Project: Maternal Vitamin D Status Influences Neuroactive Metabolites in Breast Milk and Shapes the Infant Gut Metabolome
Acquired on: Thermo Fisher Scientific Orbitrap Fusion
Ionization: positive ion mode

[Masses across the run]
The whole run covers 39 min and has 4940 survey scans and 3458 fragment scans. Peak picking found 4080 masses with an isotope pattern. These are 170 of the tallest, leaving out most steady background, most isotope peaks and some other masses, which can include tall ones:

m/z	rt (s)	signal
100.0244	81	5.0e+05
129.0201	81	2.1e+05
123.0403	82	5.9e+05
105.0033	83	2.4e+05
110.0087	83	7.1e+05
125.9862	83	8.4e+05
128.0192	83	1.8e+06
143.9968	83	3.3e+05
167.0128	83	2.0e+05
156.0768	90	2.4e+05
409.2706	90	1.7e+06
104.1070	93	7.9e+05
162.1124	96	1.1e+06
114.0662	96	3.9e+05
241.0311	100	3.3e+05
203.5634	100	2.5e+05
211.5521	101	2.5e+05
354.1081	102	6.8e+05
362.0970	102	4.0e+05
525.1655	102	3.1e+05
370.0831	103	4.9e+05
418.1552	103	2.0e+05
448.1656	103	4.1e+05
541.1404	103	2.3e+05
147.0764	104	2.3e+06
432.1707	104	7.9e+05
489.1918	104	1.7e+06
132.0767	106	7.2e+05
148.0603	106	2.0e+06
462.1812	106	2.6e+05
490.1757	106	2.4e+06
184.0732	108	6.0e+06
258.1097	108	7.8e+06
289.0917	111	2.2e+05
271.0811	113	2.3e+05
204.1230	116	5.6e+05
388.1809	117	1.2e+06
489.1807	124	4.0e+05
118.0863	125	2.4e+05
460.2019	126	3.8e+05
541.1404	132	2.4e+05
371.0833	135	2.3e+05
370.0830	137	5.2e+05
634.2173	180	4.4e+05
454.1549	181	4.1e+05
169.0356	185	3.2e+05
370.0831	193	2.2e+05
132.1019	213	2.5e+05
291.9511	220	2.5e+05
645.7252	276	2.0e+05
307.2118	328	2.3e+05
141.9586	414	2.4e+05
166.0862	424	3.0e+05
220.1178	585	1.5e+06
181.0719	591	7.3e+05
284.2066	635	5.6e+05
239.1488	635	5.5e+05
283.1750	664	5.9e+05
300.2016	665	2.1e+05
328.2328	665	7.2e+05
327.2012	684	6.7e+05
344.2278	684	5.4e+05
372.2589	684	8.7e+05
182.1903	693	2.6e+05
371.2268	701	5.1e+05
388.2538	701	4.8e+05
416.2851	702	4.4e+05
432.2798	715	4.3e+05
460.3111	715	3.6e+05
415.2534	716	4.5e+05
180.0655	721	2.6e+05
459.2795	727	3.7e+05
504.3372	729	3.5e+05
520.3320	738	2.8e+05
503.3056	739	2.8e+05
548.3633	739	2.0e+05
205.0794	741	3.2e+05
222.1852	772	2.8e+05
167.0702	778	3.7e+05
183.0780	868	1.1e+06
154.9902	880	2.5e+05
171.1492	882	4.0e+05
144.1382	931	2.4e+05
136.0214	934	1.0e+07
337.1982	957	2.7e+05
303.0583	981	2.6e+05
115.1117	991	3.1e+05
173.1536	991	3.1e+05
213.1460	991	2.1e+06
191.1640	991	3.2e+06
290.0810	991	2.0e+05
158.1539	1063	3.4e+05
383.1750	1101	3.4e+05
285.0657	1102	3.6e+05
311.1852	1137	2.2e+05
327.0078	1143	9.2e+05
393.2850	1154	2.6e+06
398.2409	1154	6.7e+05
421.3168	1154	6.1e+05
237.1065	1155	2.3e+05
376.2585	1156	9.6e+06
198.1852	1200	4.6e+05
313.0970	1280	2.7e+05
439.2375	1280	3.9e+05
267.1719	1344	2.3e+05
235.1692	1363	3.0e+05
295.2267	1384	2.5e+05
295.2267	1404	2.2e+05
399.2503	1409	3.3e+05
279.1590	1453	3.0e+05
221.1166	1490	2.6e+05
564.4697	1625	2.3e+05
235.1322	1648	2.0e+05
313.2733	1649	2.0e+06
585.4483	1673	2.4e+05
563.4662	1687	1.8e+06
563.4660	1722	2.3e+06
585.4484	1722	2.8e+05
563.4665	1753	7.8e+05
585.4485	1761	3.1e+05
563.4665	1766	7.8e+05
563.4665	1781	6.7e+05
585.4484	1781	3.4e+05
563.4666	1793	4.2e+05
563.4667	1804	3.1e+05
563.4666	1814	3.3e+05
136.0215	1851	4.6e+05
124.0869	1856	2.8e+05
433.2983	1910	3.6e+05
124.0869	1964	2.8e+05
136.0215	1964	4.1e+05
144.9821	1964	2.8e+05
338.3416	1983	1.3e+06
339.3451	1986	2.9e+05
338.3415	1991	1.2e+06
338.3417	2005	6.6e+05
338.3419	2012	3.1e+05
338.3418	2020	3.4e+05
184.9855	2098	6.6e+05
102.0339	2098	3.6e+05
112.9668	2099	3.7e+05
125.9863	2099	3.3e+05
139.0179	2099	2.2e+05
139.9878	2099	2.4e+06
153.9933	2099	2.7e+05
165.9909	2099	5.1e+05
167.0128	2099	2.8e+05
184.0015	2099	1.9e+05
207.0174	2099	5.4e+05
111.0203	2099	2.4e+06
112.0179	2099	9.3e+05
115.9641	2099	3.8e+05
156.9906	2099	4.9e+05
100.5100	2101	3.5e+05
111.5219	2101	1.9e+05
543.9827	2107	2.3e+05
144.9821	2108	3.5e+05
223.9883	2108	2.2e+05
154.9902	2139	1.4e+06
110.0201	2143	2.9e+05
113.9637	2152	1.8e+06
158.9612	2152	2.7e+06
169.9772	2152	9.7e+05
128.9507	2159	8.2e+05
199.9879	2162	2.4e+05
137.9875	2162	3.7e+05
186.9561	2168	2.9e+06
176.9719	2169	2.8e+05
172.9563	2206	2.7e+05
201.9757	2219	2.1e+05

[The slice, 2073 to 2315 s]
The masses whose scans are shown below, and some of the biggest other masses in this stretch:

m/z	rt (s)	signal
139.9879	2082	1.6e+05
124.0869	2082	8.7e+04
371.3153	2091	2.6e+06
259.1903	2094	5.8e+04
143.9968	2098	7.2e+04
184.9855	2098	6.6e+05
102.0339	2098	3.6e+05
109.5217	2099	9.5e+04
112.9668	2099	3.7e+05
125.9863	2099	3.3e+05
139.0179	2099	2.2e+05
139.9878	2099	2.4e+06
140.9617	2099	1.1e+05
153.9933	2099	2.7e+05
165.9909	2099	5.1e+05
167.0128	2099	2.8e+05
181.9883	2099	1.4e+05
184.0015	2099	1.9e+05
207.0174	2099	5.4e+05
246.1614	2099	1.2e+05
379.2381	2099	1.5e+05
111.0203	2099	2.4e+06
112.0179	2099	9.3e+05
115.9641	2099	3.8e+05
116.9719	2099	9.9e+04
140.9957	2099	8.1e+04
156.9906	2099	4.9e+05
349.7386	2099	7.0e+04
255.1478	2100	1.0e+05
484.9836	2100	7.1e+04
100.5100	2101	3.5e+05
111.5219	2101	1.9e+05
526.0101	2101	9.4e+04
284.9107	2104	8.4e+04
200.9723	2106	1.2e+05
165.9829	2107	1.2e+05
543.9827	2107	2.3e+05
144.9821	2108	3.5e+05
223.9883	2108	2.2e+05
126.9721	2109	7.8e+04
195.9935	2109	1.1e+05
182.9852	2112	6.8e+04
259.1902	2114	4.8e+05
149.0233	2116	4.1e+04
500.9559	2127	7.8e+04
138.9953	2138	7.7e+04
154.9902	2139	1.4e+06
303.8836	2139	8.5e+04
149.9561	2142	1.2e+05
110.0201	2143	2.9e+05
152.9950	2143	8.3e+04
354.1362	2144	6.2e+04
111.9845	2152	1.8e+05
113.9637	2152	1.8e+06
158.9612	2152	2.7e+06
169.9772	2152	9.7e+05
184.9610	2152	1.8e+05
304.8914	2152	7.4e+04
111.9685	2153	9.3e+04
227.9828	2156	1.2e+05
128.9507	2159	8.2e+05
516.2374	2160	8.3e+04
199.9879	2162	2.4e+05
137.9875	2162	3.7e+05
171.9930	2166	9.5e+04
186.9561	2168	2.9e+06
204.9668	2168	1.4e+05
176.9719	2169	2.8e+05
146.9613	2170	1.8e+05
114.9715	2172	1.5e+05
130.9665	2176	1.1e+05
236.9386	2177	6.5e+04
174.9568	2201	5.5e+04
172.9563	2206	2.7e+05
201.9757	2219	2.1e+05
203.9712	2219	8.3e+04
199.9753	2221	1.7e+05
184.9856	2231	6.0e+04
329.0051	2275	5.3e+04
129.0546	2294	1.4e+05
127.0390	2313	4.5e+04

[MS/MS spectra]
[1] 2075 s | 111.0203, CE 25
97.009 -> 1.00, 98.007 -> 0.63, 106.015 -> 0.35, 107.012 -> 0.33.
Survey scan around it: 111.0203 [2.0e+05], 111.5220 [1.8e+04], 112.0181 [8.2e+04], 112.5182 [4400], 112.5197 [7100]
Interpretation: Ion formula probably C2H8O3P+. Much of the strong signal is not assigned to this ion.

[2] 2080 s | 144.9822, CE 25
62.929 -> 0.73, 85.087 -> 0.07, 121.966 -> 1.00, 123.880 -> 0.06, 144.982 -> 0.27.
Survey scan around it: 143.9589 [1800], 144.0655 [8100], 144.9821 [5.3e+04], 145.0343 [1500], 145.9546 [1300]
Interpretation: Reads as inorganic or metal-containing ion.

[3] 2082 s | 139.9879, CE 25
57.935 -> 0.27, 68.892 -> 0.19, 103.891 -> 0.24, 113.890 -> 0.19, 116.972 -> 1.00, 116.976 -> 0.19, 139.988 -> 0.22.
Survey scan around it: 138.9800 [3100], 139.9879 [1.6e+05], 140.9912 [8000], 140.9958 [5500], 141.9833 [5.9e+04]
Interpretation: Reads as inorganic or metal-containing ion.

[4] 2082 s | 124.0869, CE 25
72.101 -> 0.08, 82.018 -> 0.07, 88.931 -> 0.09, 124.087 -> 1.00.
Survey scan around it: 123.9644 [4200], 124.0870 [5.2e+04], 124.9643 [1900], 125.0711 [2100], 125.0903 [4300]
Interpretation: Ion formula probably C6H10N3+. This scan alone may not settle the call.

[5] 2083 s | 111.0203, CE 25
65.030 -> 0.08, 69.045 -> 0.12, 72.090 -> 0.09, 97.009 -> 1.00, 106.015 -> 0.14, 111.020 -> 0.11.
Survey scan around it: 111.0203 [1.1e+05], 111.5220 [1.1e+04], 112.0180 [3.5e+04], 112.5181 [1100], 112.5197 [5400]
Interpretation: Ion formula probably C2H8O3P+. This scan alone may not settle the call. Much of the strong signal is not assigned to this ion.

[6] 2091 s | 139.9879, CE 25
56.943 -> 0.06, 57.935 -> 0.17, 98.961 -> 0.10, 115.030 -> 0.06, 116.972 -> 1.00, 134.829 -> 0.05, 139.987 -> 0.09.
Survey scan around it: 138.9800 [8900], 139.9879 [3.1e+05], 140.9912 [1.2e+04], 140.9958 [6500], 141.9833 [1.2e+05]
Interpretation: Reads as inorganic or metal-containing ion.

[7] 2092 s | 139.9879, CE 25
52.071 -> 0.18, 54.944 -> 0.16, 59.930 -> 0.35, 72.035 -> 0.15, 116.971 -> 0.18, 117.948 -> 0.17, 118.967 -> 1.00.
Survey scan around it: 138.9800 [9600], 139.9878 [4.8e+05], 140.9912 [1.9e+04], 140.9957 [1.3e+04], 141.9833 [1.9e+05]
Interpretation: Reads as inorganic or metal-containing ion.

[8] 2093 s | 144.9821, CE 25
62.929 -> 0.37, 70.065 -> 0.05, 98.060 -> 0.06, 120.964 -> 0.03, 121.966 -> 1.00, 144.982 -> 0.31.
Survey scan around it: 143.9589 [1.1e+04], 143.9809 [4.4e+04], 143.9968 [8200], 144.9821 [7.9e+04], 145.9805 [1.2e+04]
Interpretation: Reads as inorganic or metal-containing ion.

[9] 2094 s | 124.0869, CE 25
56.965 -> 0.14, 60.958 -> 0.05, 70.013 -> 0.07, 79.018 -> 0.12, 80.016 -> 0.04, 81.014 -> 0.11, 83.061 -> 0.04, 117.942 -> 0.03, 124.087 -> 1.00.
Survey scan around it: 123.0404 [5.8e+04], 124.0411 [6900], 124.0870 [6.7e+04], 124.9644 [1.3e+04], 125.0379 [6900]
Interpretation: Ion formula probably C6H10N3+. This scan alone may not settle the call.

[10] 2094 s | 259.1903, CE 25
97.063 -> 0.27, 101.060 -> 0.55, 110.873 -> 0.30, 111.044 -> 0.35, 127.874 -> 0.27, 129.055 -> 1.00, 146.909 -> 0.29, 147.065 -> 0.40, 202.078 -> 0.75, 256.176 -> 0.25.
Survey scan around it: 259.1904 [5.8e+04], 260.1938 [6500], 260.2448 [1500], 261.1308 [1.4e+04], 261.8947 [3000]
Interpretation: The ion is C14H27O4+. This scan alone may not settle the call. Much of the strong signal is not assigned to this ion.

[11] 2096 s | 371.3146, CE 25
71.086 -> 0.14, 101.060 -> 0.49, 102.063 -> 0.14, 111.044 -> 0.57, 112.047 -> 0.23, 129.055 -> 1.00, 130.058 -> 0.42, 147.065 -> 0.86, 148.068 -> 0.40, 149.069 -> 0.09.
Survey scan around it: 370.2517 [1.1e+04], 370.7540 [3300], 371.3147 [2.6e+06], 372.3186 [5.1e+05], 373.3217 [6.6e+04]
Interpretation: [M+H]+ of C22H42O4; probably Di(2-ethylhexyl) adipate, CCCCC(CC)COC(=O)CCCCC(=O)OCC(CC)CCCC or a near isomer.
Fragment ions:
- m/z 147.065 C6H11O4+
- m/z 129.055 C6H9O3+
- m/z 111.044 C6H7O2+
- m/z 101.060 C5H9O2+
- m/z 71.086 C5H11+
Ranked candidates for C22H42O4 [M+H]+:
- Di(2-ethylhexyl) adipate, CCCCC(CC)COC(=O)CCCCC(=O)OCC(CC)CCCC 0.44
- something else 0.56

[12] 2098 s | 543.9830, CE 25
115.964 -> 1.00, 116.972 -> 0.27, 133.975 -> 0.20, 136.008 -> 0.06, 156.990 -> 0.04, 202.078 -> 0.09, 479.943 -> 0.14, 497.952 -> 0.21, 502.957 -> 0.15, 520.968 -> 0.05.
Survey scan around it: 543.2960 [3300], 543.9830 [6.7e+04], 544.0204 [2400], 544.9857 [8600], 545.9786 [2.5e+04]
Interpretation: Reads as inorganic or metal-containing ion.

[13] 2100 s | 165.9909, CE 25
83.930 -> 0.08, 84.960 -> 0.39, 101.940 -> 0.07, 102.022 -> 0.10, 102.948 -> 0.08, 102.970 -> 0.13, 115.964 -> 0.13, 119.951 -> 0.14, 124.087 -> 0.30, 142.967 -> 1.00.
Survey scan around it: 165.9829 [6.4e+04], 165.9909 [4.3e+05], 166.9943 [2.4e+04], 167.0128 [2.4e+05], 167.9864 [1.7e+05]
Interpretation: Reads as inorganic or metal-containing ion.

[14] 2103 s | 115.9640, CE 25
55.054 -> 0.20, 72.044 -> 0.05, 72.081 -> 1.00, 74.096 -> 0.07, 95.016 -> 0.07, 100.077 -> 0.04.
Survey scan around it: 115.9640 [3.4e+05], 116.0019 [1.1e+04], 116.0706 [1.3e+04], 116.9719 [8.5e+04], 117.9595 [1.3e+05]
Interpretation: No annotation.

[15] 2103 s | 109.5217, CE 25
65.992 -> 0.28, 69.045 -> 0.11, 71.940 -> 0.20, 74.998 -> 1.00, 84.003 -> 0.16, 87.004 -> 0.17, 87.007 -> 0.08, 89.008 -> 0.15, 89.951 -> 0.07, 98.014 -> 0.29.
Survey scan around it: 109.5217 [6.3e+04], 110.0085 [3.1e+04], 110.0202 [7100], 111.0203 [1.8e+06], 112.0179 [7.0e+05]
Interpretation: Unknown.

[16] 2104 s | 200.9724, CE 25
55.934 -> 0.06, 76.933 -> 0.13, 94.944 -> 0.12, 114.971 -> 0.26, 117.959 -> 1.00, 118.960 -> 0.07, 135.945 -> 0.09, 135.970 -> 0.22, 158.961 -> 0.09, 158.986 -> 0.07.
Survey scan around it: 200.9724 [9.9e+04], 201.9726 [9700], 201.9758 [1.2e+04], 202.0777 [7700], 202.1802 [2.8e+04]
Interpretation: Reads as inorganic or metal-containing ion.

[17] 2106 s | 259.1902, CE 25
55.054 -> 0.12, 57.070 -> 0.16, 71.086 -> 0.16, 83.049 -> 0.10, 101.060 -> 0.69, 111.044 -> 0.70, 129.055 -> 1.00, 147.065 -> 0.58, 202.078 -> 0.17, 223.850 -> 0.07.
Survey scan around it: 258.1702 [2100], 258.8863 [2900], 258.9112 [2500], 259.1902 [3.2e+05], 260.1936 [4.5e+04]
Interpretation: [M+H]+ of C14H26O4; probably Mono(2-ethylhexyl) adipate, CCCCC(CC)COC(=O)CCCCC(=O)O or a near isomer.
Fragment ions:
- m/z 147.065 C6H11O4+
- m/z 129.055 C6H9O3+
- m/z 111.044 C6H7O2+
- m/z 101.060 C5H9O2+
- m/z 83.049 C5H7O+
- m/z 71.086 C5H11+
- m/z 57.070 C4H9+
- m/z 55.054 C4H7+
Ranked candidates for C14H26O4 [M+H]+:
- Mono(2-ethylhexyl) adipate, CCCCC(CC)COC(=O)CCCCC(=O)O 0.20
- Diisobutyl adipate, CC(C)COC(=O)CCCCC(=O)OCC(C)C 0.04
- something else 0.76

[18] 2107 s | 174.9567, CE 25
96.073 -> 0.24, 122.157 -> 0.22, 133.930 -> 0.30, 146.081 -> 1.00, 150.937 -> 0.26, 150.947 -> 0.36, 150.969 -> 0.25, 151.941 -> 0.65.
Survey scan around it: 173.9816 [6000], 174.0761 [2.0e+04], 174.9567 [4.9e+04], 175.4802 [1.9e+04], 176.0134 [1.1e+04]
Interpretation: Reads as inorganic or metal-containing ion.

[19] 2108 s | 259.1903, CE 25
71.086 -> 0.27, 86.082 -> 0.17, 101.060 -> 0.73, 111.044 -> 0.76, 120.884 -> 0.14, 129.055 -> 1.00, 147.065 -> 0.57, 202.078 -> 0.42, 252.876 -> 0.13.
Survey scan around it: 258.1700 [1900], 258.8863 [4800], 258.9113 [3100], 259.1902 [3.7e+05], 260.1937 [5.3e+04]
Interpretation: [M+H]+ of C14H26O4; probably Mono(2-ethylhexyl) adipate, CCCCC(CC)COC(=O)CCCCC(=O)O or a near isomer. Class: Fatty Acyls.
Fragment ions:
- m/z 147.065 C6H11O4+
- m/z 129.055 C6H9O3+
- m/z 111.044 C6H7O2+
- m/z 101.060 C5H9O2+
- m/z 71.086 C5H11+
Ranked candidates for C14H26O4 [M+H]+:
- Mono(2-ethylhexyl) adipate, CCCCC(CC)COC(=O)CCCCC(=O)O 0.20
- Diisobutyl adipate, CC(C)COC(=O)CCCCC(=O)OCC(C)C 0.04
- something else 0.76

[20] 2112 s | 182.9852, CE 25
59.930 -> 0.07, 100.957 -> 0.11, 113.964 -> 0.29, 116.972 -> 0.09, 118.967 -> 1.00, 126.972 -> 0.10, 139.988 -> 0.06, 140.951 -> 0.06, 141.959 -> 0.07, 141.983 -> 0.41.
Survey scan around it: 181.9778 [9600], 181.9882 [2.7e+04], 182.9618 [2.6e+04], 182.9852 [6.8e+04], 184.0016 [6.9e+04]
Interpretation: Reads as inorganic or metal-containing ion.

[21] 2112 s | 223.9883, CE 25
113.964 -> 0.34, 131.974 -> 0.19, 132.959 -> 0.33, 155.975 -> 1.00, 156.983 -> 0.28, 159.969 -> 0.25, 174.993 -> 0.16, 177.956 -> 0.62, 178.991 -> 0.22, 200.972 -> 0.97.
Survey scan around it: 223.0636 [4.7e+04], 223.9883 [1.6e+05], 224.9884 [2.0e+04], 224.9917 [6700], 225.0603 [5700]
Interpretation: Reads as inorganic or metal-containing ion.

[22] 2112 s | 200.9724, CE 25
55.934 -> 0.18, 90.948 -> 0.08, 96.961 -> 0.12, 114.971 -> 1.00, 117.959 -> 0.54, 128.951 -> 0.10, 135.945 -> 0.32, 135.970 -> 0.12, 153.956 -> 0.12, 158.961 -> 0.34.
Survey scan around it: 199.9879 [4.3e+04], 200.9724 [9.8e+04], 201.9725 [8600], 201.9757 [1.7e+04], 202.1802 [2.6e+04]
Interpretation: Reads as inorganic or metal-containing ion.

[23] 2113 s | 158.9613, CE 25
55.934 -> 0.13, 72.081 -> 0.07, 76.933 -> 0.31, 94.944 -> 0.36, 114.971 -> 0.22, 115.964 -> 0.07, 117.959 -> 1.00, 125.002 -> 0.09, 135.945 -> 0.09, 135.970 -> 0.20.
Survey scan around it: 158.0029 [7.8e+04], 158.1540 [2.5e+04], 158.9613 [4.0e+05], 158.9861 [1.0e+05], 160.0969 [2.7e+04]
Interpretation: Reads as salt cluster ion.

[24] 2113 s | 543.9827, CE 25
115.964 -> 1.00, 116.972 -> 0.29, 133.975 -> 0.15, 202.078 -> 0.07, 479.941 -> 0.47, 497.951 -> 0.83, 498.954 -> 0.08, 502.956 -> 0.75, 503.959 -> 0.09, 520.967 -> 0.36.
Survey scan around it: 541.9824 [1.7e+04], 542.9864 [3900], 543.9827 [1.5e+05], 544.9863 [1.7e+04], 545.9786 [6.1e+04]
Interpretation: Reads as inorganic or metal-containing ion.

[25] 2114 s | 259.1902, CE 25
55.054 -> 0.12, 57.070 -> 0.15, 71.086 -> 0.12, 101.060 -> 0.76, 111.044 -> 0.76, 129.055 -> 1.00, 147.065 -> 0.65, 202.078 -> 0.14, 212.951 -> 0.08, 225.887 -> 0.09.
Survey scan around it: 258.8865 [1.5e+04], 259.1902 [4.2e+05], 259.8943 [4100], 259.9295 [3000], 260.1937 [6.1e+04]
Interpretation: [M+H]+ of C14H26O4; probably Mono(2-ethylhexyl) adipate, CCCCC(CC)COC(=O)CCCCC(=O)O or a near isomer. Class: Fatty Acyls.
Fragment ions:
- m/z 147.065 C6H11O4+
- m/z 129.055 C6H9O3+
- m/z 111.044 C6H7O2+
- m/z 101.060 C5H9O2+
- m/z 71.086 C5H11+
- m/z 57.070 C4H9+
- m/z 55.054 C4H7+
Ranked candidates for C14H26O4 [M+H]+:
- Mono(2-ethylhexyl) adipate, CCCCC(CC)COC(=O)CCCCC(=O)O 0.20
- Diisobutyl adipate, CC(C)COC(=O)CCCCC(=O)OCC(C)C 0.04
- something else 0.76

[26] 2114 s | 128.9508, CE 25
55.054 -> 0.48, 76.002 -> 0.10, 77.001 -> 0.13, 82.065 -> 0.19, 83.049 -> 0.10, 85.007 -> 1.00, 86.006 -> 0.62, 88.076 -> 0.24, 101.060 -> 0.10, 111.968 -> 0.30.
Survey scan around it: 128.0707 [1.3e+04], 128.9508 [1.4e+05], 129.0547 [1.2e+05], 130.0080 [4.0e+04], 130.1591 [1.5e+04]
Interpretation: No annotation.

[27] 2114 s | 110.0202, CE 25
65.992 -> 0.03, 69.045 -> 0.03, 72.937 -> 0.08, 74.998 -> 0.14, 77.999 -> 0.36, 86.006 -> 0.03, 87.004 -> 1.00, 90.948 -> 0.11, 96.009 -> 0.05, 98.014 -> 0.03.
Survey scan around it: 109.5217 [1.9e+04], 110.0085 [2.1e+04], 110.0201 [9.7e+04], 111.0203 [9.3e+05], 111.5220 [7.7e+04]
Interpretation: Reads as inorganic or metal-containing ion. This scan alone may not settle the call.

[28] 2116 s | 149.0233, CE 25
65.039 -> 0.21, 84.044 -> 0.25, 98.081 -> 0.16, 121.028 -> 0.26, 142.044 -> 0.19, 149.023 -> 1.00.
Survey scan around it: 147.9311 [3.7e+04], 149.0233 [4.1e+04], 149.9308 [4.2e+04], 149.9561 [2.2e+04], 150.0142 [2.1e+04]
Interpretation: The ion is C8H5O3+. The spectrum may be mixed.

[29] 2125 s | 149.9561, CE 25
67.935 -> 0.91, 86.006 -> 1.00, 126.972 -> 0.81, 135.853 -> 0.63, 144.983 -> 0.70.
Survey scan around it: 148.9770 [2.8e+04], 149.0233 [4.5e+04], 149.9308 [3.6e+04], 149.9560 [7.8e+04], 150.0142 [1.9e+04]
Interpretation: Reads as inorganic or metal-containing ion. The spectrum may be mixed.

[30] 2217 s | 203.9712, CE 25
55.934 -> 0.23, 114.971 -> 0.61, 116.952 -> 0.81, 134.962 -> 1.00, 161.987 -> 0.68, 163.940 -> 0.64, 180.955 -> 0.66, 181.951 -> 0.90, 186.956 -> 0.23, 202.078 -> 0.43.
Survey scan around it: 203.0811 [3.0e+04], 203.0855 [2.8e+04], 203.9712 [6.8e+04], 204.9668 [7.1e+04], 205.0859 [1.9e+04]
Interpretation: Reads as inorganic or metal-containing ion.

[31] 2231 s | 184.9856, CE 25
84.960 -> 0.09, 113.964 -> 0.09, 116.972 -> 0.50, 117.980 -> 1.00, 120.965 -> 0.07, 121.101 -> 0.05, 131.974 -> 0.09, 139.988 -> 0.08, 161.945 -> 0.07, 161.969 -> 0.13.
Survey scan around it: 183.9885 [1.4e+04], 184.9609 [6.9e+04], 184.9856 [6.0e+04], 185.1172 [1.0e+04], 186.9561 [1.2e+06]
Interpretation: Reads as inorganic or metal-containing ion. The spectrum may be mixed.

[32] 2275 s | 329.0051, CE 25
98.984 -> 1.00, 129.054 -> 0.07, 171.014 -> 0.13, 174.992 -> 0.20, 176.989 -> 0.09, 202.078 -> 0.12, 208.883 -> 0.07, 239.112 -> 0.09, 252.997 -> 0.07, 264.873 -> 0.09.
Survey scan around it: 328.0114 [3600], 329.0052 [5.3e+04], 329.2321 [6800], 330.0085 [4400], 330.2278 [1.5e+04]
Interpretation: Ion formula probably C9H19Cl3O4P+. The selected precursor is its M+2 isotope peak.

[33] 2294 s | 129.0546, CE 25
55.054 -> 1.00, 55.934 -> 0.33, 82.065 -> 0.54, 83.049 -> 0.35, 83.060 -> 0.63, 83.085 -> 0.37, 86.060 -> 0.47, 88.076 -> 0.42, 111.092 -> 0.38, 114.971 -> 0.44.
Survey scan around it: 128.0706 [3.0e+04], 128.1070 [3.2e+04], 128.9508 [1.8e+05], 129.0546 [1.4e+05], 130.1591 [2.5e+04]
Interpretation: Losses from the precursor: CH2O2 to 83.049, C2H2O3 to 55.054. By mass alone: 83.060 C4H7N2+, 83.049 C5H7O+, 55.054 C4H7+. The spectrum may be mixed.

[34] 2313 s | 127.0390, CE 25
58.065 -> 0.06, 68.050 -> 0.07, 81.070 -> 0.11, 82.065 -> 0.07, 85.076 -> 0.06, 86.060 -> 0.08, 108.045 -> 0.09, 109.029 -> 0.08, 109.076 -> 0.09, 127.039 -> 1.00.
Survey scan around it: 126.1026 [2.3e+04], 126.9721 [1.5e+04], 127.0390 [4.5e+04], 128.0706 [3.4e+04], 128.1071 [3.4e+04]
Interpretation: Ion formula probably C6H7O3+. This spectrum alone may not be enough to confirm it. The spectrum may be mixed.

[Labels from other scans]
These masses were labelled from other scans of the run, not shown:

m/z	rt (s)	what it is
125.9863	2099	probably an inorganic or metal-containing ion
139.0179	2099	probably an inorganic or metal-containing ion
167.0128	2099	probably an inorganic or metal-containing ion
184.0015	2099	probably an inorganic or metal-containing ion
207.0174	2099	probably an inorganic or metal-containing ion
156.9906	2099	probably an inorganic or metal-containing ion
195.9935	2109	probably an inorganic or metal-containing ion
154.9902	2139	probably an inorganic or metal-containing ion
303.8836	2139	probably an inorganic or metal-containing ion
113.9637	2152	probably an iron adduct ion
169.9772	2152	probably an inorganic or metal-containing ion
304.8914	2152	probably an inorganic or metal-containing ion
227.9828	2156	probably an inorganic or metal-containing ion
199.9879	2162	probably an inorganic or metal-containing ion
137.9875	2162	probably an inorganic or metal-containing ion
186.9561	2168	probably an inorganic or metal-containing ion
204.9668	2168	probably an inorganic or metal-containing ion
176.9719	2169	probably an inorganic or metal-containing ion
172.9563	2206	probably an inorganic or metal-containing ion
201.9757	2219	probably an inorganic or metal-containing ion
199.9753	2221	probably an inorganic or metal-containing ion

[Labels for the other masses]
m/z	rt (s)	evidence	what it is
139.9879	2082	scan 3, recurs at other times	probably an inorganic or metal-containing ion (perhaps background, or a peak's tail)
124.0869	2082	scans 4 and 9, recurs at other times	tentatively C6H10N3+ (perhaps background, or a peak's tail)
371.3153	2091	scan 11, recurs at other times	likely Di(2-ethylhexyl) adipate or an isomer, C22H42O4 [M+H]+, usually a lab contaminant (perhaps background, or a peak's tail)
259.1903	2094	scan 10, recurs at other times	probably C14H27O4+ (the spectrum may be mixed) (perhaps background, or a peak's tail)
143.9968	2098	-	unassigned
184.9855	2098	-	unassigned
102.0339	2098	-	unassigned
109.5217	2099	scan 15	unassigned
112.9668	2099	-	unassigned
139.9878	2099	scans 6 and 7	probably an inorganic or metal-containing ion
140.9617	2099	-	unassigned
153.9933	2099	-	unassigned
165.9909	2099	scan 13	probably an inorganic or metal-containing ion
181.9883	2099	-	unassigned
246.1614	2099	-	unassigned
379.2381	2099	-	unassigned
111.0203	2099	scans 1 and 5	tentatively C2H8O3P+ (the spectrum may be mixed)
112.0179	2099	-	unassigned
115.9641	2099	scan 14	unassigned
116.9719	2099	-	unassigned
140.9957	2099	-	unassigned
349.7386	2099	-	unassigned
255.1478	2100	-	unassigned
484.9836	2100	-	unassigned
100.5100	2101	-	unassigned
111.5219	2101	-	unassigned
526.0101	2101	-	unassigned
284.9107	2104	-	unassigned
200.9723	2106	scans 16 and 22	probably an inorganic or metal-containing ion
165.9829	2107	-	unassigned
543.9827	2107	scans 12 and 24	probably an inorganic or metal-containing ion
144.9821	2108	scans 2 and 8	probably an inorganic or metal-containing ion
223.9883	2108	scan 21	probably an inorganic or metal-containing ion
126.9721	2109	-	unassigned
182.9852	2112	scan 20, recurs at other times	probably an inorganic or metal-containing ion (perhaps background, or a peak's tail)
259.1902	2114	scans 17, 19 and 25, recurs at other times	likely Mono(2-ethylhexyl) adipate or an isomer, C14H26O4 [M+H]+, usually a lab contaminant (perhaps background, or a peak's tail)
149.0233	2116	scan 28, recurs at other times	probably C8H5O3+ (the spectrum may be mixed) (perhaps background, or a peak's tail)
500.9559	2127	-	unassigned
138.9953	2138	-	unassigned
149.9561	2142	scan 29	probably an inorganic or metal-containing ion
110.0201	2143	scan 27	probably an inorganic or metal-containing ion
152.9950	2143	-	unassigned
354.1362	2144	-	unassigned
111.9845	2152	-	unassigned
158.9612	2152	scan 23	probably a salt cluster ion
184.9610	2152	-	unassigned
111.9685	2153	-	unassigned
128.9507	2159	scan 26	unassigned
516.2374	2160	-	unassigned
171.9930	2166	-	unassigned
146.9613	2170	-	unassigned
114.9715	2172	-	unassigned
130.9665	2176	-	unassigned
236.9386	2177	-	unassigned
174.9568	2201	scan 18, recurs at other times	probably an inorganic or metal-containing ion (perhaps background, or a peak's tail)
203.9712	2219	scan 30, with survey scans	probably an isotope peak of 201.9757
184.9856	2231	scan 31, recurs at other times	probably an inorganic or metal-containing ion (perhaps background, or a peak's tail)
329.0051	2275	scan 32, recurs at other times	perhaps an isotope peak of C9H19Cl3O4P+ (perhaps background, or a peak's tail)
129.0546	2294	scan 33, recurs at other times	unassigned (perhaps background, or a peak's tail)
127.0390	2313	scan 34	tentatively C6H7O3+ (the spectrum may be mixed)